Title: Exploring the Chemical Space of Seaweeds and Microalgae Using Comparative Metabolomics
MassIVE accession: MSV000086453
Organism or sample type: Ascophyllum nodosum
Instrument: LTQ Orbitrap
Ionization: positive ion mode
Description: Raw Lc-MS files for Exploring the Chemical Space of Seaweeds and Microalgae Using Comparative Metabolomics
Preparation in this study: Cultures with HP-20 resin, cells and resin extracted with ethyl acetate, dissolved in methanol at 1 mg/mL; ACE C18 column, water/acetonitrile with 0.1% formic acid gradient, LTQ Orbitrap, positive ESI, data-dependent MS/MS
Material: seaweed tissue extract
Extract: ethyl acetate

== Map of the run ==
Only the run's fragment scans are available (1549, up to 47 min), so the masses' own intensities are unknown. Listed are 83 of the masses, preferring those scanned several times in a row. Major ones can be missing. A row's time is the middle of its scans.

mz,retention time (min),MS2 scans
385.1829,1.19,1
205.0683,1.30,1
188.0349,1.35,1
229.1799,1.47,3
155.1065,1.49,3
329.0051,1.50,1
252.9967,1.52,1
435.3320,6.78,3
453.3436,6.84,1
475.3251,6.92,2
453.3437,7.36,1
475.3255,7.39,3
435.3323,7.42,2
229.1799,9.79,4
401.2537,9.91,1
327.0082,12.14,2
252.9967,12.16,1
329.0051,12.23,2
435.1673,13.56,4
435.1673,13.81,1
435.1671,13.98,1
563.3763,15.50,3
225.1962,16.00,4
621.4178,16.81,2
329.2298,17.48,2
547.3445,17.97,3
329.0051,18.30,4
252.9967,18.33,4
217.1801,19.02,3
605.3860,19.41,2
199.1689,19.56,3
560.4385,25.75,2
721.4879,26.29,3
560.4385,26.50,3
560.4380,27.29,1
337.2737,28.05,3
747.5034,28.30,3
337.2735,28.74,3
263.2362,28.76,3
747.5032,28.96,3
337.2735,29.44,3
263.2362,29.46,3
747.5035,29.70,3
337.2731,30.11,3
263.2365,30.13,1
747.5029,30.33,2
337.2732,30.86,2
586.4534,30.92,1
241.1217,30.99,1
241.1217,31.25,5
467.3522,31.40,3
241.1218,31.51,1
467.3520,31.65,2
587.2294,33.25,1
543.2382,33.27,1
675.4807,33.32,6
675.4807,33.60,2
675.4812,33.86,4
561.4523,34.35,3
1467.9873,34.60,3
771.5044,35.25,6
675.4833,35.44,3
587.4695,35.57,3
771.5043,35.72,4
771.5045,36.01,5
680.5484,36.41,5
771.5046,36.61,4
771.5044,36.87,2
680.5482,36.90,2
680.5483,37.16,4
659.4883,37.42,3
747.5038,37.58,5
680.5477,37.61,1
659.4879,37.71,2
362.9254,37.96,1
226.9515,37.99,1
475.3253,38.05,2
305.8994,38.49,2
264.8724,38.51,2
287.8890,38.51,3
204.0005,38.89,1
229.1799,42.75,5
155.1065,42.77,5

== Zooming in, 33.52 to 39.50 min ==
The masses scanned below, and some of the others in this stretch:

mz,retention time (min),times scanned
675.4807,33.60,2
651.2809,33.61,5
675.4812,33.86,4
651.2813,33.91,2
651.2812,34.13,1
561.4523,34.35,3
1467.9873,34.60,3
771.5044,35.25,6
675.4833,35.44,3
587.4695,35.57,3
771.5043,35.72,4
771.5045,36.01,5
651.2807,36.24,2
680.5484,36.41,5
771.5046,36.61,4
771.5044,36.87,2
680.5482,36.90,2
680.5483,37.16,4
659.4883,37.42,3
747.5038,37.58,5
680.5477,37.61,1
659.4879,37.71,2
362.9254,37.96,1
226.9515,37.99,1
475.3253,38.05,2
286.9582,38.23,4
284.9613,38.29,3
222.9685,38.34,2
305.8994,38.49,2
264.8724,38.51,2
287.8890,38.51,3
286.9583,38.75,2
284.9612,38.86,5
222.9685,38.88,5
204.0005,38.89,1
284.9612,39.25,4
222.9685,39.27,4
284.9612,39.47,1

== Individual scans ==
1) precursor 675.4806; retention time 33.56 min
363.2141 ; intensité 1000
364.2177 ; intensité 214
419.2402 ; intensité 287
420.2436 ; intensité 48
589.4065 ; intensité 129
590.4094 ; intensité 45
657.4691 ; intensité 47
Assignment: C38H68NaO8+; most likely C38H68O8 as [M+Na]+. No structure assigned. (p = 0.87).
Peak assignments:
657.4691: C38H66NaO7+ (H2O lost)
589.4065: C33H58NaO7+ (C5H10O lost)
419.2402: C22H36NaO6+
363.2141: C19H32NaO5+

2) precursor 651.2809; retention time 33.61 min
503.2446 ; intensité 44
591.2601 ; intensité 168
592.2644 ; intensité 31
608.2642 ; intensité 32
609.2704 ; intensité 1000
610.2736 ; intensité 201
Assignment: Neutral losses: C2H2O to 609.2704, C2H4O2 to 591.2601.

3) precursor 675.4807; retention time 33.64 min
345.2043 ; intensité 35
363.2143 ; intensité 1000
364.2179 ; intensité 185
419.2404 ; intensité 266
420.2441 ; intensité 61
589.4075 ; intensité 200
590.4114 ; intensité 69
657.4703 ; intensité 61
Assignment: Best ion formula, uncertain: C38H68NaO8+. (p = 0.51).
Peak assignments:
657.4703: C38H66NaO7+ (H2O lost)
589.4075: C33H58NaO7+ (C5H10O lost)
419.2404: C22H36NaO6+
363.2143: C19H32NaO5+

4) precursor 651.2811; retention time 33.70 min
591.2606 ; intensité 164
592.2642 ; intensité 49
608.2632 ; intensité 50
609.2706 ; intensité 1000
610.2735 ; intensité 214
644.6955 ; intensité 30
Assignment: Neutral losses: C2H2O to 609.2706, C2H4O2 to 591.2606.

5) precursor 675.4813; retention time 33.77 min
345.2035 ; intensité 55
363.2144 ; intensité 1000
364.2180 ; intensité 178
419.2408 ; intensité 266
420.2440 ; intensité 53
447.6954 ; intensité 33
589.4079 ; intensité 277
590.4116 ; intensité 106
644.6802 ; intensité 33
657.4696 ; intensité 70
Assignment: Best ion formula, uncertain: C38H68NaO8+. (p = 0.51).
Peak assignments:
657.4696: C38H66NaO7+ (H2O lost)
589.4079: C33H58NaO7+ (C5H10O lost)
419.2408: C22H36NaO6+
363.2144: C19H32NaO5+
345.2035: C19H30NaO4+

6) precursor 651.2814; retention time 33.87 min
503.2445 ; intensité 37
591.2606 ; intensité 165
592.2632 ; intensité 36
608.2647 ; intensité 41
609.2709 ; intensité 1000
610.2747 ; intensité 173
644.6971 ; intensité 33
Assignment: Neutral losses: C2H2O to 609.2709, C2H4O2 to 591.2606.

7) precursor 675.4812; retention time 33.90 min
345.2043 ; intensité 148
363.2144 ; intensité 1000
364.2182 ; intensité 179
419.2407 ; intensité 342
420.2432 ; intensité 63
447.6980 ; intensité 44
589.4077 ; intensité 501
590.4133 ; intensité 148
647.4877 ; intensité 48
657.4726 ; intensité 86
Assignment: Best ion formula, uncertain: C38H68NaO8+. (p = 0.51).
Peak assignments:
589.4077: C33H58NaO7+ (C5H10O lost)
419.2407: C22H36NaO6+
363.2144: C19H32NaO5+
345.2043: C19H30NaO4+

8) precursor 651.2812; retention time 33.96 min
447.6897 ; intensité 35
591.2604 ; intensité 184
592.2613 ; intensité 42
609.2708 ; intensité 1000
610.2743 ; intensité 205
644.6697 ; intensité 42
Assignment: Neutral losses: C2H2O to 609.2708, C2H4O2 to 591.2604.

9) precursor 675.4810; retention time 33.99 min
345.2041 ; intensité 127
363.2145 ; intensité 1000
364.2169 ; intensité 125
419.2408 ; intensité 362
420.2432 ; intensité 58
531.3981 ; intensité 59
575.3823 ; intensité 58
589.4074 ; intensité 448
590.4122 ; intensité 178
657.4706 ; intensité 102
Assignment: Best ion formula, uncertain: C38H68NaO8+. (p = 0.51).
Peak assignments:
657.4706: C38H66NaO7+ (H2O lost)
589.4074: C33H58NaO7+ (C5H10O lost)
419.2408: C22H36NaO6+
363.2145: C19H32NaO5+
345.2041: C19H30NaO4+

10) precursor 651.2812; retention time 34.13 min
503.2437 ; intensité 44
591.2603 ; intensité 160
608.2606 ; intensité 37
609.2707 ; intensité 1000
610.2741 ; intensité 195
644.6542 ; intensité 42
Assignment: Neutral losses: C2H2O to 609.2707, C2H4O2 to 591.2603. Tentative formulas, best first: C36H43O11+ 0.27.

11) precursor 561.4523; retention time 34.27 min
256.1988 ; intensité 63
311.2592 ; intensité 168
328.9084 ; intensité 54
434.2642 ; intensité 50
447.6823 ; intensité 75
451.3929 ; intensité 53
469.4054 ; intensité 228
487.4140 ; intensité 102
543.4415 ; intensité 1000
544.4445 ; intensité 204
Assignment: Neutral losses: H2O to 543.4415. Tentative formulas, best first: C35H61O5+ 0.89. The first would be C35H60O5 as [M+H]+. Under C35H61O5+: peaks explained: 543.4415 C35H59O4+, 487.4140 C32H55O3+, 469.4054 C32H53O2+, 451.3929 C32H51O+.

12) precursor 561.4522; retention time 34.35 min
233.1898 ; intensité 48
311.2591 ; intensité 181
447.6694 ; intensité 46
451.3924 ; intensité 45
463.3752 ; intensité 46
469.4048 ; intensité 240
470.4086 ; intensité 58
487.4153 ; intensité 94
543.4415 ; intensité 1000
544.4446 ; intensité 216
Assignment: Best ion formula, uncertain: C35H61O5+.
Peak assignments:
543.4415: C35H59O4+ (H2O lost)
487.4153: C32H55O3+ (C3H6O2 lost)
469.4048: C32H53O2+ (C3H8O3 lost)
451.3924: C32H51O+
233.1898: C16H25O+

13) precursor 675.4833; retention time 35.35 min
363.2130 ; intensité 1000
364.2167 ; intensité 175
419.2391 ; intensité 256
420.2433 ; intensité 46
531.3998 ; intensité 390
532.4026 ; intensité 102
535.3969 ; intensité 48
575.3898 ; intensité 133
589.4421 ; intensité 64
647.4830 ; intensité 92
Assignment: C38H68NaO8+; most likely C38H68O8 as [M+Na]+. No structure assigned.

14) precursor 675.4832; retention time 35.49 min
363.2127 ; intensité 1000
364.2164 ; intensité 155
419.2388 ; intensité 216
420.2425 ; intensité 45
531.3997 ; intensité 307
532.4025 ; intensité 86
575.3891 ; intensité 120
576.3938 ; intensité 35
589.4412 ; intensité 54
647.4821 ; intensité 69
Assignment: C38H68NaO8+; most likely C38H68O8 as [M+Na]+. No structure assigned.

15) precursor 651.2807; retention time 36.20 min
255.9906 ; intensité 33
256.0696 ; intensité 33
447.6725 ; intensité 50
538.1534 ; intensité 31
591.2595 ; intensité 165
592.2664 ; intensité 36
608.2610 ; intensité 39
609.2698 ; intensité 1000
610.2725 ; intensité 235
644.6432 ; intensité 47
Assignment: Neutral losses: C2H2O to 609.2698, C2H4O2 to 591.2595.

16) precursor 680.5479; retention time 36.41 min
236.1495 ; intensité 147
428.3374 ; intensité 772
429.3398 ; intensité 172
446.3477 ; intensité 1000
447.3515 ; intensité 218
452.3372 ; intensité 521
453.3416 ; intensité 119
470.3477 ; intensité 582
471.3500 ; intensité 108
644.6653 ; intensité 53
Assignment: Tentative formulas, best first: C40H74NO7+ 0.15.

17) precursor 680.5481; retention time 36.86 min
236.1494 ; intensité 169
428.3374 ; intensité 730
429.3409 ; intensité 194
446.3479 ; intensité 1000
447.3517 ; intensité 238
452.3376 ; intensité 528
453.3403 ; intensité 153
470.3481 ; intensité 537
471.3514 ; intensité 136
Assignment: Tentative formulas, best first: C40H74NO7+ 0.20.

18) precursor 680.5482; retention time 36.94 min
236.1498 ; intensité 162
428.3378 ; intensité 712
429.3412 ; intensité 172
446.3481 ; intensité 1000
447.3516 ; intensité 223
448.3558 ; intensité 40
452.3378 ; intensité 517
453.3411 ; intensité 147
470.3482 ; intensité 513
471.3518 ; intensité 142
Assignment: Tentative formulas, best first: C40H74NO7+ 0.15.

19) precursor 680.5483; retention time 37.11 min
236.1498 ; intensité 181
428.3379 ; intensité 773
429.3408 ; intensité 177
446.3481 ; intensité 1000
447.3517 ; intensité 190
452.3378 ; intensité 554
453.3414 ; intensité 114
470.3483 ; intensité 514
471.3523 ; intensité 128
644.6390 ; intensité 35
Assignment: Tentative formulas, best first: C40H74NO7+ 0.22.

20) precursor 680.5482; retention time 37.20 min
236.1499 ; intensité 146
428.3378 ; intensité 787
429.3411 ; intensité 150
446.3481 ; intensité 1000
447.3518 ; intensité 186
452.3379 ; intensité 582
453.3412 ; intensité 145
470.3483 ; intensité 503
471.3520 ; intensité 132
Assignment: Tentative formulas, best first: C40H74NO7+ 0.22.

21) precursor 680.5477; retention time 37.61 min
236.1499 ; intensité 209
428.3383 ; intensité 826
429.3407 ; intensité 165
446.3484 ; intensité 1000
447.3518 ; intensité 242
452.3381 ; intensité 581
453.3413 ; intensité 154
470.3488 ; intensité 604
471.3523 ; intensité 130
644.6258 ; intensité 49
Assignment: Tentative formulas, best first: C41H78NO2S2+ 0.56; C40H74NO7+ 0.13. The first would be C41H77NO2S2 as [M+H]+. Under C41H78NO2S2+: peaks explained: 470.3488 C27H52NOS2+, 452.3381 C27H50NS2+, 446.3484 C25H52NOS2+, 428.3383 C25H50NS2+, 236.1499 C11H26NS2+.

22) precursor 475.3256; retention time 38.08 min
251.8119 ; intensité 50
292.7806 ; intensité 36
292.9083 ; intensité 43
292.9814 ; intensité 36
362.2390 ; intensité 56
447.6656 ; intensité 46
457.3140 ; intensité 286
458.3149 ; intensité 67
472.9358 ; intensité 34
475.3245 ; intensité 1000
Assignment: The ion is C24H44N4NaO4+. A better scan would help confirm this.

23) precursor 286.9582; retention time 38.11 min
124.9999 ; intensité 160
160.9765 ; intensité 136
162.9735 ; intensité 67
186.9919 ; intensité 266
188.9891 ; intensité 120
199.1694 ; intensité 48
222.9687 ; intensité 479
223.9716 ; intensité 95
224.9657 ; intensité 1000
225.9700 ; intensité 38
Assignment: Best ion formula, uncertain: C6H13Cl3O4P+. The selected precursor is its M+2 isotope peak.

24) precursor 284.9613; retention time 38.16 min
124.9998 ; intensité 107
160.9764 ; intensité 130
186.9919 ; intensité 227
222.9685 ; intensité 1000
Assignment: Putatively Tris(2-chloroethyl) phosphate (C6H12Cl3O4P, [M+H]+): O=P(OCCCl)(OCCCl)OCCCl

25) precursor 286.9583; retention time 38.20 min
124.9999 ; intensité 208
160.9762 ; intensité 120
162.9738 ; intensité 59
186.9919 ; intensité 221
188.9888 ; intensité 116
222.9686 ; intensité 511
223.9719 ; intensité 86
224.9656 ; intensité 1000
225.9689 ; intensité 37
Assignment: The ion is C6H13Cl3O4P+. The selected precursor is its M+2 isotope peak.

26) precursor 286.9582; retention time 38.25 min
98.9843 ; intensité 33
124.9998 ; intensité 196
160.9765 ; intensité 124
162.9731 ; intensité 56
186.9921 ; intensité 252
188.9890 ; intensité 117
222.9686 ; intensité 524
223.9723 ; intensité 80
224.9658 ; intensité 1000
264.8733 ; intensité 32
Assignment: Best ion formula, uncertain: C6H13Cl3O4P+. The selected precursor is its M+2 isotope peak.

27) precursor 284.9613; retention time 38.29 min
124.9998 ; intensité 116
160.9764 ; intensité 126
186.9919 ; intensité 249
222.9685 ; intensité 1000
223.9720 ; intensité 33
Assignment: Tris(2-chloroethyl) phosphate, C6H12Cl3O4P, [M+H]+, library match (level 2). SMILES O=P(OCCCl)(OCCCl)OCCCl

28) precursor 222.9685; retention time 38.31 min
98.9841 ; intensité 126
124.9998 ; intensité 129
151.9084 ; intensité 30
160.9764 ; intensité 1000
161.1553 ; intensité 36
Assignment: The ion is C4H10Cl2O4P+. Possibly formed in the source. (p = 0.95)

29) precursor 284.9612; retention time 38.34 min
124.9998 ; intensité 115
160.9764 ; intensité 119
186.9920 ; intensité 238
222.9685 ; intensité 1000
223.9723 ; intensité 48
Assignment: [M+H]+ of Tris(2-chloroethyl) phosphate (C6H12Cl3O4P); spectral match. C(CCl)OP(=O)(OCCCl)OCCCl

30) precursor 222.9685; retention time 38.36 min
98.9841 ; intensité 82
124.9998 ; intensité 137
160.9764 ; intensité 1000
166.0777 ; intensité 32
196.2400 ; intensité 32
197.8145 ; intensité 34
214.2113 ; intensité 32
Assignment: The ion is C4H10Cl2O4P+. Possibly formed in the source. (p = 0.95)

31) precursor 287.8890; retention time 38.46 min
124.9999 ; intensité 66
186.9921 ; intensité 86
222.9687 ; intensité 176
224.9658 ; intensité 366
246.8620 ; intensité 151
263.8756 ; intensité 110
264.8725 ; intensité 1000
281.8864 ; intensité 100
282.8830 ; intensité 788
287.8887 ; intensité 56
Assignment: Likely inorganic or metal-containing ion. (p = 0.80)

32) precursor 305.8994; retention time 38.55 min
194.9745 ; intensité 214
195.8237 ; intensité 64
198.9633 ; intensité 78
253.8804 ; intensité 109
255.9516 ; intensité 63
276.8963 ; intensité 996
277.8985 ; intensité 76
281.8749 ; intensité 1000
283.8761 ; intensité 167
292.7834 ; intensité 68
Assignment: Likely inorganic or metal-containing ion. (p = 0.80)

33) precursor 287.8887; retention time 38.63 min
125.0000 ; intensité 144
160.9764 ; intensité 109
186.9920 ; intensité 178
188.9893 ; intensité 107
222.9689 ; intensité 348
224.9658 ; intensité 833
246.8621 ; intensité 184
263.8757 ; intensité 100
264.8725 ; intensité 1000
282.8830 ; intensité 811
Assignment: Likely inorganic or metal-containing ion. (p = 0.80)

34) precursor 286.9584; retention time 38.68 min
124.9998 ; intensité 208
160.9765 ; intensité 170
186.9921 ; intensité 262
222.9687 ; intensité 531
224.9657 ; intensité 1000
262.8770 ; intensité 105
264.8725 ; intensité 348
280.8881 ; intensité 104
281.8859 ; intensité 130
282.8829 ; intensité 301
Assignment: Best ion formula, uncertain: C6H13Cl3O4P+. The selected precursor is its M+2 isotope peak.

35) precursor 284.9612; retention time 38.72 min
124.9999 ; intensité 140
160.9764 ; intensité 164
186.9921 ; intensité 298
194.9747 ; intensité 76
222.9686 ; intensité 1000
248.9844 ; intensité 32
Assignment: Tris(2-chloroethyl) phosphate, C6H12Cl3O4P, [M+H]+, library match (level 2). SMILES O=P(OCCCl)(OCCCl)OCCCl.
Peak assignments:
248.9844: C6H12Cl2O4P+ (HCl lost)

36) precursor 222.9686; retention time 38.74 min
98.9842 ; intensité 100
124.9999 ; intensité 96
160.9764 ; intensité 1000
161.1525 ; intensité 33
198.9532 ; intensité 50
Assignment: The ion is C4H10Cl2O4P+. Possibly formed in the source. (p = 0.95)

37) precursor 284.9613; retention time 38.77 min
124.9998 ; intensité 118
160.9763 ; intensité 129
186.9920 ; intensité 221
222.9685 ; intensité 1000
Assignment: Putatively Tris(2-chloroethyl) phosphate (C6H12Cl3O4P, [M+H]+): O=P(OCCCl)(OCCCl)OCCCl

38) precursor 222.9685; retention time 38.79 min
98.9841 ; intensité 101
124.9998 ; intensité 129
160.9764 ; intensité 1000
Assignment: The ion is C4H10Cl2O4P+. Possibly formed in the source. (p = 0.95)

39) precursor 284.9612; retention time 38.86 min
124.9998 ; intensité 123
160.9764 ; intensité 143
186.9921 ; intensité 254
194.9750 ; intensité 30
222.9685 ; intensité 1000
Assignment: Tris(2-chloroethyl) phosphate, C6H12Cl3O4P, [M+H]+, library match (level 2). SMILES O=P(OCCCl)(OCCCl)OCCCl

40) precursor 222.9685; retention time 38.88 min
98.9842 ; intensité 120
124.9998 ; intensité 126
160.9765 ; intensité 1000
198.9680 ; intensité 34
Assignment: The ion is C4H10Cl2O4P+. Possibly formed in the source. (p = 0.95)

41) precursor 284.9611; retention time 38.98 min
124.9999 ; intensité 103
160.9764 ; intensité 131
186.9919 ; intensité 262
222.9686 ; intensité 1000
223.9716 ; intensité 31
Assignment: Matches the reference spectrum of Tris(2-chloroethyl) phosphate. Formula C6H12Cl3O4P, ion [M+H]+, structure O=P(OCCCl)(OCCCl)OCCCl.

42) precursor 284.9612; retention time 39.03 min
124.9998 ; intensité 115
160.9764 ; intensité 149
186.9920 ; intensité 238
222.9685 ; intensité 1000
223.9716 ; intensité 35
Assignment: [M+H]+ of Tris(2-chloroethyl) phosphate (C6H12Cl3O4P); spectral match. O=P(OCCCl)(OCCCl)OCCCl

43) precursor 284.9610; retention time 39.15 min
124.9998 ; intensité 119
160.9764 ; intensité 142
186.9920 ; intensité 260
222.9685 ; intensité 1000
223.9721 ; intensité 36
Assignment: Putatively Tris(2-chloroethyl) phosphate (C6H12Cl3O4P, [M+H]+): C(Cl)COP(=O)(OCCCl)OCCCl

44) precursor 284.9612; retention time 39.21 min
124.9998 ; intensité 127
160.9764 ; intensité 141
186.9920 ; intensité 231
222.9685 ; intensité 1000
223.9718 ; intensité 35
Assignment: C6H12Cl3O4P, seen as [M+H]+. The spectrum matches Tris(2-chloroethyl) phosphate, O=P(OCCCl)(OCCCl)OCCCl (MSI level 2).

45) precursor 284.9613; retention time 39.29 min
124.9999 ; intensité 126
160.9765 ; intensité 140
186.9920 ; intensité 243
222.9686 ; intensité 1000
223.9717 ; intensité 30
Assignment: C6H12Cl3O4P, seen as [M+H]+. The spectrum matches Tris(2-chloroethyl) phosphate, O=P(OCCCl)(OCCCl)OCCCl (MSI level 2).

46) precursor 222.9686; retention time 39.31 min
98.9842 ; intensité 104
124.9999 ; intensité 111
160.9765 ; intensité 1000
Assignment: The ion is C4H10Cl2O4P+. Possibly formed in the source. (p = 0.95)

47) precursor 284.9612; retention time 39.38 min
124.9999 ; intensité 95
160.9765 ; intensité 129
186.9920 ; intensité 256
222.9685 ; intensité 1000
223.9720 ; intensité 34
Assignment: Neutral formula C6H12Cl3O4P ([M+H]+); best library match Tris(2-chloroethyl) phosphate, SMILES O=P(OCCCl)(OCCCl)OCCCl.

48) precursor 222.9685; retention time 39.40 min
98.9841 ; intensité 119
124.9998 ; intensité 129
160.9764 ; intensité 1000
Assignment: The ion is C4H10Cl2O4P+. Possibly formed in the source. (p = 0.95)

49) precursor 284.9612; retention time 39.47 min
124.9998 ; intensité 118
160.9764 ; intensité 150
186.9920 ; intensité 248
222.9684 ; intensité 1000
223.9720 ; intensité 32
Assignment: [M+H]+ of Tris(2-chloroethyl) phosphate (C6H12Cl3O4P); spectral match. C(Cl)COP(=O)(OCCCl)OCCCl

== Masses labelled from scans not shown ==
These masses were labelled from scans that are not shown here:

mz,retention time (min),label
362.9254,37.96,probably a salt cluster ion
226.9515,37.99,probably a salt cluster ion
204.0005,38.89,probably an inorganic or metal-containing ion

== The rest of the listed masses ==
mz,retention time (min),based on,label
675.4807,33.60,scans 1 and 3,probably C38H68O8 [M+Na]+
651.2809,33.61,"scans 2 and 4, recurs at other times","unlabelled (perhaps background, or a peak's tail)"
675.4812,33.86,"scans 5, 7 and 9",tentatively C38H68NaO8+
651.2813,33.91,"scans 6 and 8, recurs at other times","unlabelled (perhaps background, or a peak's tail)"
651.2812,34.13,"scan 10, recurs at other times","unlabelled (perhaps background, or a peak's tail)"
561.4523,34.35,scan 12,tentatively C35H61O5+
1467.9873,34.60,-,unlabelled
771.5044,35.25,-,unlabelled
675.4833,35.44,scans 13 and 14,probably C38H68O8 [M+Na]+
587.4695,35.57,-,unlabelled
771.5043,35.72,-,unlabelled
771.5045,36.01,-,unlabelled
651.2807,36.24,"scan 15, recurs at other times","unlabelled (perhaps background, or a peak's tail)"
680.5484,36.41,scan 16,unlabelled
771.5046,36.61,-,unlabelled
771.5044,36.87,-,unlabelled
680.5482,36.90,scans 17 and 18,unlabelled
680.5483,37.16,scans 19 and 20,unlabelled
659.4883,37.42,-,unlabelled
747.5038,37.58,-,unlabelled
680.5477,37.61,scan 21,unlabelled
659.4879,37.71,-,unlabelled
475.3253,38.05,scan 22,probably C24H44N4NaO4+
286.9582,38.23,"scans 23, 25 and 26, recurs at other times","perhaps an isotope peak of C6H13Cl3O4P+ (perhaps background, or a peak's tail)"
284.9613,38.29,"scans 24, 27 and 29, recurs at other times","putatively Tris(2-chloroethyl) phosphate, C6H12Cl3O4P [M+H]+, usually a lab contaminant (perhaps background, or a peak's tail)"
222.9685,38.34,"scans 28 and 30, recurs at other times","probably C4H10Cl2O4P+ (perhaps background, or a peak's tail)"
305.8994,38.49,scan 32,probably an inorganic or metal-containing ion
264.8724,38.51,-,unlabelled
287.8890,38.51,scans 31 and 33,probably an inorganic or metal-containing ion
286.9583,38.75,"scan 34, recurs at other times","perhaps an isotope peak of C6H13Cl3O4P+ (perhaps background, or a peak's tail)"
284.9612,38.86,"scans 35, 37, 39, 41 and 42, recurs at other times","putatively Tris(2-chloroethyl) phosphate, C6H12Cl3O4P [M+H]+, usually a lab contaminant (perhaps background, or a peak's tail)"
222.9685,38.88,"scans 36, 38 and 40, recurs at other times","probably C4H10Cl2O4P+ (perhaps background, or a peak's tail)"
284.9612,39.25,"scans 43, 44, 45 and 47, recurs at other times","putatively Tris(2-chloroethyl) phosphate, C6H12Cl3O4P [M+H]+, usually a lab contaminant (perhaps background, or a peak's tail)"
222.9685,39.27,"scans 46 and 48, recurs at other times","probably C4H10Cl2O4P+ (perhaps background, or a peak's tail)"
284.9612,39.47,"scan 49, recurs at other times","putatively Tris(2-chloroethyl) phosphate, C6H12Cl3O4P [M+H]+, usually a lab contaminant (perhaps background, or a peak's tail)"